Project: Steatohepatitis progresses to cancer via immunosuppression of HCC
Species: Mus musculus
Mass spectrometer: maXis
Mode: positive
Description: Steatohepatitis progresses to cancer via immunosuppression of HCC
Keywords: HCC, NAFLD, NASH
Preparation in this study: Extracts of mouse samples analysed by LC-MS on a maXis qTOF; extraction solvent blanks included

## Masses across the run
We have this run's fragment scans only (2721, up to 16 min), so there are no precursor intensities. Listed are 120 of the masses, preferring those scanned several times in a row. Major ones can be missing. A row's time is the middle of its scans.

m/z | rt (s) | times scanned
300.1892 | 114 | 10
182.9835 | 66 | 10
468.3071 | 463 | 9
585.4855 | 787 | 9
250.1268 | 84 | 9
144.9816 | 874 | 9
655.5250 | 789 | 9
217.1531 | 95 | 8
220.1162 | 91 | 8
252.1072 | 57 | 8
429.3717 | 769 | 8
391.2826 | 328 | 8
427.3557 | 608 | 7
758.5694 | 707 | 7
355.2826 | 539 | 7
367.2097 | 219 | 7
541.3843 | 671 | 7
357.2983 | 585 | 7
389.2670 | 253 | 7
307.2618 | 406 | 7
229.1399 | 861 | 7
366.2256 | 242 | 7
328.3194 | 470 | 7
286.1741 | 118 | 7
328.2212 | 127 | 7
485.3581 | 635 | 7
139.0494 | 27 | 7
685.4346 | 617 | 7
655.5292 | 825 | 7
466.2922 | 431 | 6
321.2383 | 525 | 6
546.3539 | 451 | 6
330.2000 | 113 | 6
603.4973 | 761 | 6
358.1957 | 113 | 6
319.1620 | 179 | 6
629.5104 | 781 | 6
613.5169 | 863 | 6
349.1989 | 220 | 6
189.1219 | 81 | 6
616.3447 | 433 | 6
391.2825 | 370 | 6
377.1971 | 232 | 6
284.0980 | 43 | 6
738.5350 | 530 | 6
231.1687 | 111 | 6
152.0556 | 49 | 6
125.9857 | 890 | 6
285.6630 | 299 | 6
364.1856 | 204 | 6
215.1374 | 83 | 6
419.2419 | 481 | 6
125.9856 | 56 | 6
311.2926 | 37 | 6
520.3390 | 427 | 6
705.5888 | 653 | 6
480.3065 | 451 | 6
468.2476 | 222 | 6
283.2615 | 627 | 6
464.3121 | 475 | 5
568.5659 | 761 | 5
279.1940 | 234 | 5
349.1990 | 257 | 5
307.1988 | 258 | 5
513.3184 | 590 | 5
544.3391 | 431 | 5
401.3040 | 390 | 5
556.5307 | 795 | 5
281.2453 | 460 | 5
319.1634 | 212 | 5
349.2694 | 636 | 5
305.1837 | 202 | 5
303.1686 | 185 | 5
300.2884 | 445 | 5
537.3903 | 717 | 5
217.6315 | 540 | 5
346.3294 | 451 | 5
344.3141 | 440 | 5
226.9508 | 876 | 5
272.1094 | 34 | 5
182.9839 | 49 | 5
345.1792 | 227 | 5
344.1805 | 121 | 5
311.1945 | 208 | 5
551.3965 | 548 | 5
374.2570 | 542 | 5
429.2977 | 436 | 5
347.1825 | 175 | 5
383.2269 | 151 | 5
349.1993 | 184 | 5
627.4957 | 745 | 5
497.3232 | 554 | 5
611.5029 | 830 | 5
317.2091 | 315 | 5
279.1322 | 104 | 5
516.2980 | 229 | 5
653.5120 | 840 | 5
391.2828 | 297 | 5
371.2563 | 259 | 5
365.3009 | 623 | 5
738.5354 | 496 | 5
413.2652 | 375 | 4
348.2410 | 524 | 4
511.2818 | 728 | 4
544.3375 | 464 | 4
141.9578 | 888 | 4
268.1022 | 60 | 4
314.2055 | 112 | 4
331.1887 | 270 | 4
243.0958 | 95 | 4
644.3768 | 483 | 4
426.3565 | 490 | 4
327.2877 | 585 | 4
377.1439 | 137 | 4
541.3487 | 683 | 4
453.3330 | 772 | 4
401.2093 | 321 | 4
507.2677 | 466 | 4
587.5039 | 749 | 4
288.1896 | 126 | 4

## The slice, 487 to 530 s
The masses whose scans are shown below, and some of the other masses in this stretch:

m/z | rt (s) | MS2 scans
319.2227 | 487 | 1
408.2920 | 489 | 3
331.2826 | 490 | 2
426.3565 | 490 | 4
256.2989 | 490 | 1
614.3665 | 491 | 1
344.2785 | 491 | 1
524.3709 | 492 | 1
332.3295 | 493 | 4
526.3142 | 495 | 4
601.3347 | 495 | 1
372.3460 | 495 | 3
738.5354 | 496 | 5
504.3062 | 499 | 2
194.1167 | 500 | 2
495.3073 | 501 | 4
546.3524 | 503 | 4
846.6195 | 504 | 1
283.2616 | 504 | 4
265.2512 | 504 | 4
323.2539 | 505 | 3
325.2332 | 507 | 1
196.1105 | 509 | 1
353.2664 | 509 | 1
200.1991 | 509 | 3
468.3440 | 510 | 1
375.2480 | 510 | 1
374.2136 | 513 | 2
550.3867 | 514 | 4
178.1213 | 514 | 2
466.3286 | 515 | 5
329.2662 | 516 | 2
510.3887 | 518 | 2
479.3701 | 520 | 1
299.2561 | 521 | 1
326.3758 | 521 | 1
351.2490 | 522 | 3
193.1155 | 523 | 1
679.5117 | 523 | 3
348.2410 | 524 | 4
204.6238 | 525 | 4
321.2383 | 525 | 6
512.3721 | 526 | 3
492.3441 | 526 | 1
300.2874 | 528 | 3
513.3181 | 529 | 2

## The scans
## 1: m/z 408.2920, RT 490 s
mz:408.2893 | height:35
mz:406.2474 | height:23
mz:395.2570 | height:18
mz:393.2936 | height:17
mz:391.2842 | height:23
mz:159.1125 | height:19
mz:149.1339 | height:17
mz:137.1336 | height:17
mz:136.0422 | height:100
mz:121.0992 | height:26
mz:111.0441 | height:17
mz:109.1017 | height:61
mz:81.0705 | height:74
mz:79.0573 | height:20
Ion C24H42NO2S+, likely [M+H]+ of C24H41NO2S; structure open. Estimated probability 0.89. Class: Prenol lipids. This scan alone may not settle the call.
Ranked candidates for C24H41NO2S [M+H]+: COC(=O)C(N)CSCC=C(C)CCC=C(C)CCC=C(C)CCC=C(C)C (26%); COC(=O)C(CS)NCC=C(C)CCC=C(C)CCC=C(C)CCC=C(C)C (4%); COC(=O)C(N)CSC(C=C(C)CCC=C(C)C)CC=C(C)CCC=C(C)C (3%); something else (67%)
Peaks: m/z 81.0705 C6H9+; m/z 109.1017 C8H13+; m/z 111.0441 C6H7O2+; m/z 121.0992 C9H13+; m/z 136.0422 C4H10NO2S+; m/z 137.1336 C10H17+; m/z 408.2893 C24H42NO2S+ precursor

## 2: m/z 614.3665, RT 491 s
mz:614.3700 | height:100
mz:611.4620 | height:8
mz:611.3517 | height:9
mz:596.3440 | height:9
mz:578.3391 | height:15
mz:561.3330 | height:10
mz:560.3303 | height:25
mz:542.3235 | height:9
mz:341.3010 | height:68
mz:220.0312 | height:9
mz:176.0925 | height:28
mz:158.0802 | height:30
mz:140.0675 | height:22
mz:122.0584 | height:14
Losses from the precursor: 3 H2O to 560.3303. No confident formula. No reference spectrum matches.

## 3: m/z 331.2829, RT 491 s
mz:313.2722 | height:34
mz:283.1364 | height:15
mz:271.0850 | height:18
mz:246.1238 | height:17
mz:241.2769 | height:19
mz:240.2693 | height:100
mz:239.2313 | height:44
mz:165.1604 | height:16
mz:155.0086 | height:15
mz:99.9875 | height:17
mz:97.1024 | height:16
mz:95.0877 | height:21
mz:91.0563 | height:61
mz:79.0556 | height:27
Ion formula probably C19H39O4+. Some main peaks are unassigned, so the spectrum may be mixed.

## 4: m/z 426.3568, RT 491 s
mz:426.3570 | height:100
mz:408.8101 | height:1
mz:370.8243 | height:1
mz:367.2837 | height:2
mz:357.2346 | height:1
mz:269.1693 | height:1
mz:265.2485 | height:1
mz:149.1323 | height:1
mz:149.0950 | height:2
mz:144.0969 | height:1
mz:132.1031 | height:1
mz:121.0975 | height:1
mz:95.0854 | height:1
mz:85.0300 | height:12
The ion is C25H48NO4+. This scan alone may not settle the call.

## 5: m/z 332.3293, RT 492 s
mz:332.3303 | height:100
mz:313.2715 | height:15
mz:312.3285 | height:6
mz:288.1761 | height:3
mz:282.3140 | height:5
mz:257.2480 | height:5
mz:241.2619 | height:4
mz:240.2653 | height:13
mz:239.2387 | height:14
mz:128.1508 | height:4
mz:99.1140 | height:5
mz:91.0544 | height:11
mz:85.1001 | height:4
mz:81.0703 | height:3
Ion formula probably C23H42N+.

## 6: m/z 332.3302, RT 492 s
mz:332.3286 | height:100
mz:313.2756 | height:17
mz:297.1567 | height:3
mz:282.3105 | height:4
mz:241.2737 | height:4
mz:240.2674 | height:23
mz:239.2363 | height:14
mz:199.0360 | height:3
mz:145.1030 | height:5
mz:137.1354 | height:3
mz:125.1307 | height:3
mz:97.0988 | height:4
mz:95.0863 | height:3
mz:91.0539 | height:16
Tentatively Benzyl-dimethyl-tetradecylammonium, CCCCCCCCCCCCCC[N+](C)(C)Cc1ccccc1 or a related isomer (C23H42N, [M]+).

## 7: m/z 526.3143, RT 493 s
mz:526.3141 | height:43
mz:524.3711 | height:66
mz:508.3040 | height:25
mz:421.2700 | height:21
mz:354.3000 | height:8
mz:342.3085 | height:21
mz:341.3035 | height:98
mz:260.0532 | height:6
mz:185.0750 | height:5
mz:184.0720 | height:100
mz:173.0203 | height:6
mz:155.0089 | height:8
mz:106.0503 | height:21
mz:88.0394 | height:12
Tentatively the lipid LPS 18:0 (C24H48NO9P, [M+H]+). Estimated probability 0.56.
Peaks: m/z 88.0394 C3H6NO2+; m/z 106.0503 C3H8NO3+; m/z 155.0089 C3H8O5P+; m/z 173.0203 C3H10O6P+; m/z 184.0720 C5H15NO4P+; m/z 341.3035 C21H41O3+; m/z 354.3000 C21H40NO3+; m/z 421.2700 C21H42O6P+; m/z 508.3040 C24H47NO8P+ (loss of H2O); m/z 526.3141 C24H49NO9P+ precursor

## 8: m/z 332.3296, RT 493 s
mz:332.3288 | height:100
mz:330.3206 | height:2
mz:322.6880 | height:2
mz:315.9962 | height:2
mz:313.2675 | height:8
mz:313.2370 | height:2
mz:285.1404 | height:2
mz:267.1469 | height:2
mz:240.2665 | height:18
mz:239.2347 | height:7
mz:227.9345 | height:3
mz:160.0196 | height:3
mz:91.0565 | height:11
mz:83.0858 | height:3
Tentatively Benzyl-dimethyl-tetradecylammonium, CCCCCCCCCCCCCC[N+](C)(C)Cc1ccccc1 or a related isomer (C23H42N, [M]+).

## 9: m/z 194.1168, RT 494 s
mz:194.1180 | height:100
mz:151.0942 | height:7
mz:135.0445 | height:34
The ion is C11H16NO2+. This scan alone may not settle the call. Estimated probability 0.93.
Peaks: m/z 135.0445 C8H7O2+ (loss of C3H9N); m/z 194.1180 C11H16NO2+ precursor

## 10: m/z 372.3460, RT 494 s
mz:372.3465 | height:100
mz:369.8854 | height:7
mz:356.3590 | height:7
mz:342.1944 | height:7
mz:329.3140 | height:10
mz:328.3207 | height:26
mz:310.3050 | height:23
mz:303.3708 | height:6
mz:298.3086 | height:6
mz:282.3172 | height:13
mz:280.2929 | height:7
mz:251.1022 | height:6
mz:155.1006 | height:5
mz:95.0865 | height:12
Ion formula probably C22H46NO3+.

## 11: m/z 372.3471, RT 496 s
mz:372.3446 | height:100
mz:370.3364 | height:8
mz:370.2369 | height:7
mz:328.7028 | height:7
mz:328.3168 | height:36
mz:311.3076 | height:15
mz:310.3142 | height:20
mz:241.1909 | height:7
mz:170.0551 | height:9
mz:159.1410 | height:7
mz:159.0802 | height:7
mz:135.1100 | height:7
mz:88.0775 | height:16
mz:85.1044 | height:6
Ion formula probably C22H46NO3+.

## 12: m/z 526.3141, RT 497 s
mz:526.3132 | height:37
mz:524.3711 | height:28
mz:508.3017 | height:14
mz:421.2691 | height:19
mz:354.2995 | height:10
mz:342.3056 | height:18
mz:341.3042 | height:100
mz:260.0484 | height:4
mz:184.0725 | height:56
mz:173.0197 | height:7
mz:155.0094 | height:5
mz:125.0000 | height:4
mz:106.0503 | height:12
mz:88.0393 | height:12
Tentatively the lipid LPS 18:0 (C24H48NO9P, [M+H]+). Estimated probability 0.56.
Peaks: m/z 88.0393 C3H6NO2+; m/z 106.0503 C3H8NO3+; m/z 125.0000 C2H6O4P+; m/z 155.0094 C3H8O5P+; m/z 173.0197 C3H10O6P+; m/z 184.0725 C5H15NO4P+; m/z 341.3042 C21H41O3+; m/z 354.2995 C21H40NO3+; m/z 421.2691 C21H42O6P+; m/z 508.3017 C24H47NO8P+ (loss of H2O); m/z 526.3132 C24H49NO9P+ precursor

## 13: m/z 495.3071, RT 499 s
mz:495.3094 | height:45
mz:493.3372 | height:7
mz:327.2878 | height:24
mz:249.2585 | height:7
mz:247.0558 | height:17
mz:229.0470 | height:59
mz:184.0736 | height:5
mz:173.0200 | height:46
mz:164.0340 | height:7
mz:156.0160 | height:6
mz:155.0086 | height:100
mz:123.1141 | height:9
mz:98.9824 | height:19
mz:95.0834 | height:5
Likely the lipid LPG O-18:2 (C24H47O8P, [M+H]+). Estimated probability 0.71.
Peaks: m/z 95.0834 C7H11+; m/z 98.9824 H4O4P+; m/z 155.0086 C3H8O5P+; m/z 173.0200 C3H10O6P+; m/z 249.2585 C18H33+; m/z 327.2878 C20H39O3+; m/z 495.3094 C24H48O8P+ precursor

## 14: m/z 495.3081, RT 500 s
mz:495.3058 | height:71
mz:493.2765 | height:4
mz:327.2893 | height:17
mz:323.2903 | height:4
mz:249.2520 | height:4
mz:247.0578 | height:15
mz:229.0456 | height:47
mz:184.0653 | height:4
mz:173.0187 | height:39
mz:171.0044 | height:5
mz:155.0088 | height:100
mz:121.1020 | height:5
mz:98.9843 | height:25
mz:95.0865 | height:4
Likely the lipid LPG O-18:2 (C24H47O8P, [M+H]+). Estimated probability 0.72.
Peaks: m/z 98.9843 H4O4P+; m/z 121.1020 C9H13+; m/z 155.0088 C3H8O5P+; m/z 171.0044 C3H8O6P+; m/z 173.0187 C3H10O6P+; m/z 229.0456 C6H14O7P+; m/z 323.2903 C21H39O2+; m/z 327.2893 C20H39O3+; m/z 495.3058 C24H48O8P+ precursor

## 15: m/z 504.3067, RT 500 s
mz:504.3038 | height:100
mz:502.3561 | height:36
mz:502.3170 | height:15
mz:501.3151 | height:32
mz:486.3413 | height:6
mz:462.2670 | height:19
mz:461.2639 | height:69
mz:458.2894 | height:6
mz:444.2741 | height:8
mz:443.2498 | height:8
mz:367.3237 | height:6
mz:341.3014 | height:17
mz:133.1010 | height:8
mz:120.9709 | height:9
Likely the lipid LPE 18:0 (C23H48NO7P, [M+Na]+). This scan alone may not settle the call. Estimated probability 0.70.
Peaks: m/z 133.1010 C10H13+; m/z 341.3014 C21H41O3+; m/z 443.2498 C21H41NaO6P+ (loss of C2H7NO); m/z 461.2639 C21H43NaO7P+ (loss of C2H5N); m/z 504.3038 C23H48NNaO7P+ precursor

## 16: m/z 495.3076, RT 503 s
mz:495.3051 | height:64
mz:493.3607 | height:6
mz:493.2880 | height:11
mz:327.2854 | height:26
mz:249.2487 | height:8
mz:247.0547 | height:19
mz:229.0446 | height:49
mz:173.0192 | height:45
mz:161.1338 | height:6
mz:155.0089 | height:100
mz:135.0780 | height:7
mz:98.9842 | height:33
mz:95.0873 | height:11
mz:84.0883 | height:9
Tentatively the lipid LPG O-18:2 (C24H47O8P, [M+H]+). Estimated probability 0.69.
Peaks: m/z 98.9842 H4O4P+; m/z 135.0780 C9H11O+; m/z 155.0089 C3H8O5P+; m/z 173.0192 C3H10O6P+; m/z 229.0446 C6H14O7P+; m/z 327.2854 C20H39O3+; m/z 495.3051 C24H48O8P+ precursor

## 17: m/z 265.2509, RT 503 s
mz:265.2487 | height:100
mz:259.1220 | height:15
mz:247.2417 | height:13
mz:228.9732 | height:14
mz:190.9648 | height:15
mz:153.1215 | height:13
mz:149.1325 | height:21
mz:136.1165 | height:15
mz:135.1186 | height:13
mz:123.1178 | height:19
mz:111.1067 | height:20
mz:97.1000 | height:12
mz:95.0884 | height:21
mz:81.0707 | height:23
The ion is C18H33O+.

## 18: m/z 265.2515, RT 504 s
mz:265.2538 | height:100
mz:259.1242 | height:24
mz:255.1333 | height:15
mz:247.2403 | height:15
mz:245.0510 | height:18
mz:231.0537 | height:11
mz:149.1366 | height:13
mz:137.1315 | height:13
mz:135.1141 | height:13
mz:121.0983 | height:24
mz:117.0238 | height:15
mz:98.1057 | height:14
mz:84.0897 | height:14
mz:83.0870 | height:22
The ion is C18H33O+. Some main peaks are unassigned, so the spectrum may be mixed.

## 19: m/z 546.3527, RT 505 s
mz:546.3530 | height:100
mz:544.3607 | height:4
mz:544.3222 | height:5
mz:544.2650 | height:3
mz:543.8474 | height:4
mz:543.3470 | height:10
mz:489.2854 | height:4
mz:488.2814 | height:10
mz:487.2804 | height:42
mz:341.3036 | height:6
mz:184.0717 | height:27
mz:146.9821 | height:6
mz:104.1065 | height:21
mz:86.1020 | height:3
Tentatively the lipid LPC 18:0 (C26H54NO7P, [M+Na]+). Estimated probability 0.66.
Peaks: m/z 104.1065 C5H14NO+; m/z 341.3036 C21H41O3+; m/z 487.2804 C23H45NaO7P+ (loss of C3H9N); m/z 546.3530 C26H54NNaO7P+ precursor

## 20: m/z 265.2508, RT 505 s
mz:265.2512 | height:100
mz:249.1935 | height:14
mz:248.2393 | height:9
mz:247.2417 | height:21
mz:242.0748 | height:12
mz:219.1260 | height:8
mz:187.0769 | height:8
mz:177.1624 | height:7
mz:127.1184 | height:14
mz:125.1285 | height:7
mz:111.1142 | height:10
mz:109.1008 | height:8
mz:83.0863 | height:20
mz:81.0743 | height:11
The ion is C18H33O+.

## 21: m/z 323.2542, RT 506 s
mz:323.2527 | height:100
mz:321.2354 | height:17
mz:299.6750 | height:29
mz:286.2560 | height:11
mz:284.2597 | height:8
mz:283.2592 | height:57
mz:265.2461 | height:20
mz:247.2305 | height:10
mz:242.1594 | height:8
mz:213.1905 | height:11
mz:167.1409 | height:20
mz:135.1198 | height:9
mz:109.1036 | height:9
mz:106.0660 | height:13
Ion formula probably C20H35O3+. This scan alone may not settle the call.

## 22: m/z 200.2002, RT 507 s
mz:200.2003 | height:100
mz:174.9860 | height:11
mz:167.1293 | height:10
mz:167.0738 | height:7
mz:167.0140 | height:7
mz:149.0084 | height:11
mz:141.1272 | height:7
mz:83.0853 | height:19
Ion formula probably C12H26NO+.

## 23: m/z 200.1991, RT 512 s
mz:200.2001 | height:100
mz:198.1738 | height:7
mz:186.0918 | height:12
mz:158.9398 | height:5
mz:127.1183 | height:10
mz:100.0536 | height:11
Ion formula probably C12H26NO+.

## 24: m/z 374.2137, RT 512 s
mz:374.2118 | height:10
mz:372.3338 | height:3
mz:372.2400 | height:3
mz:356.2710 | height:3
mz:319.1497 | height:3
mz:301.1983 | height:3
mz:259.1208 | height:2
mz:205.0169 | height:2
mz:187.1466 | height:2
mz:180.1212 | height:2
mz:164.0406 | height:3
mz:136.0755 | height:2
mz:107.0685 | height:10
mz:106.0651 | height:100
Low-mass fragments fit 106.0651 C7H8N+. Candidate ion formulas, none certain: C18H32NO7+, score 0.20. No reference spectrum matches.

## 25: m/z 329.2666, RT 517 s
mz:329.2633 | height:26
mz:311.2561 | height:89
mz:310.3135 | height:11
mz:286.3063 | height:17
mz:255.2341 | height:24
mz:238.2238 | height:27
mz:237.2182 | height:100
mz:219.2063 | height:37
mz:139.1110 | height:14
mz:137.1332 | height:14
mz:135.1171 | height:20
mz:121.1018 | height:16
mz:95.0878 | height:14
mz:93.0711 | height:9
The ion is C19H37O4+. This scan alone may not settle the call. Estimated probability 0.97.
Peaks: m/z 93.0711 C7H9+; m/z 121.1018 C9H13+; m/z 135.1171 C10H15+; m/z 137.1332 C10H17+; m/z 139.1110 C9H15O+; m/z 237.2182 C16H29O+ (loss of C3H8O3); m/z 311.2561 C19H35O3+ (loss of H2O); m/z 329.2633 C19H37O4+ precursor

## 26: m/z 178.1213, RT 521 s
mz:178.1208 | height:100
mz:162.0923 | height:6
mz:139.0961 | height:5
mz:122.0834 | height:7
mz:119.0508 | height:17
The ion is C11H16NO+. This scan alone may not settle the call.

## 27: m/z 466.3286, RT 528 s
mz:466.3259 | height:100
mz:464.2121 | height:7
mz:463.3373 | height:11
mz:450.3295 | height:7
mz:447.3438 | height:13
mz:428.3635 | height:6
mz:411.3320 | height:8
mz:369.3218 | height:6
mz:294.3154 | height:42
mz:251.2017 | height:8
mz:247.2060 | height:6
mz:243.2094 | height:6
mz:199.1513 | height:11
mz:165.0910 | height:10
The ion is C23H49NO6P+. This scan alone may not settle the call.

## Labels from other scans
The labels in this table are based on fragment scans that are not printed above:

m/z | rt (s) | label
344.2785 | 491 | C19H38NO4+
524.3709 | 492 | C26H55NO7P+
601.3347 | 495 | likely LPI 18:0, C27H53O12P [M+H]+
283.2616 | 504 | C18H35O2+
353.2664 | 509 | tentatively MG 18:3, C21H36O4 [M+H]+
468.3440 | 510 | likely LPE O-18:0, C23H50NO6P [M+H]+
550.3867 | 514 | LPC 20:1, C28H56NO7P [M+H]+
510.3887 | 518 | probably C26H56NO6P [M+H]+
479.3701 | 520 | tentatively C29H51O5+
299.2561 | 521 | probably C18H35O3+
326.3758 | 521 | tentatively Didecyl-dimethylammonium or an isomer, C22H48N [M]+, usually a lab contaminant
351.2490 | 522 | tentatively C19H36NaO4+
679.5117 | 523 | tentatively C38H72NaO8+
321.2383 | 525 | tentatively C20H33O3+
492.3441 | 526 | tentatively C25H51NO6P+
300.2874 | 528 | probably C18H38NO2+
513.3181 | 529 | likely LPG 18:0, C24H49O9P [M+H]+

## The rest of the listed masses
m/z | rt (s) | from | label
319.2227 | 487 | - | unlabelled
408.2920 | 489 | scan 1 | probably C24H41NO2S [M+H]+
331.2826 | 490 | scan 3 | tentatively C19H39O4+ (the spectrum may be mixed)
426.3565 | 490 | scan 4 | probably C25H48NO4+
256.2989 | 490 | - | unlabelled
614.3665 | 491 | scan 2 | unlabelled
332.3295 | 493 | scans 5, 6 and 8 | tentatively Benzyl-dimethyl-tetradecylammonium or an isomer, C23H42N [M]+, usually a lab contaminant
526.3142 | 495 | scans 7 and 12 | tentatively LPS 18:0, C24H48NO9P [M+H]+
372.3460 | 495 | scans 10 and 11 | tentatively C22H46NO3+
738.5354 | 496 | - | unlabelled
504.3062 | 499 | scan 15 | likely LPE 18:0, C23H48NO7P [M+Na]+
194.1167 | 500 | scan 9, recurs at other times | probably C11H16NO2+ (perhaps background, or a peak's tail)
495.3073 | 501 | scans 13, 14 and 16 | likely LPG O-18:2, C24H47O8P [M+H]+
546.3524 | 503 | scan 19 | tentatively LPC 18:0, C26H54NO7P [M+Na]+
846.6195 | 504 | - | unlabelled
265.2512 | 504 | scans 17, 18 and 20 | probably C18H33O+
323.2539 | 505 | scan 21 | tentatively C20H35O3+
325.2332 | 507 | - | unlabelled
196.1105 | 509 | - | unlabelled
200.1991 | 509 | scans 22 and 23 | tentatively C12H26NO+
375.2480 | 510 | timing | probably [M+Na]+ of the molecule that gives 353.2664 (tentatively MG 18:3)
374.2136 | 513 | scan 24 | unlabelled
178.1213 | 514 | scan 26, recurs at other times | probably C11H16NO+ (perhaps background, or a peak's tail)
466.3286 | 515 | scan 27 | probably C23H49NO6P+
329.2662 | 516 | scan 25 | probably C19H37O4+
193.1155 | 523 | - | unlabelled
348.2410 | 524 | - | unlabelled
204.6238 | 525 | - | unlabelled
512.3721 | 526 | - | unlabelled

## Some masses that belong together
- At 509 s, 2 masses probably come from one molecule, tentatively MG 18:3 (C21H36O4): 353.2664 [M+H]+ and 375.2480 [M+Na]+.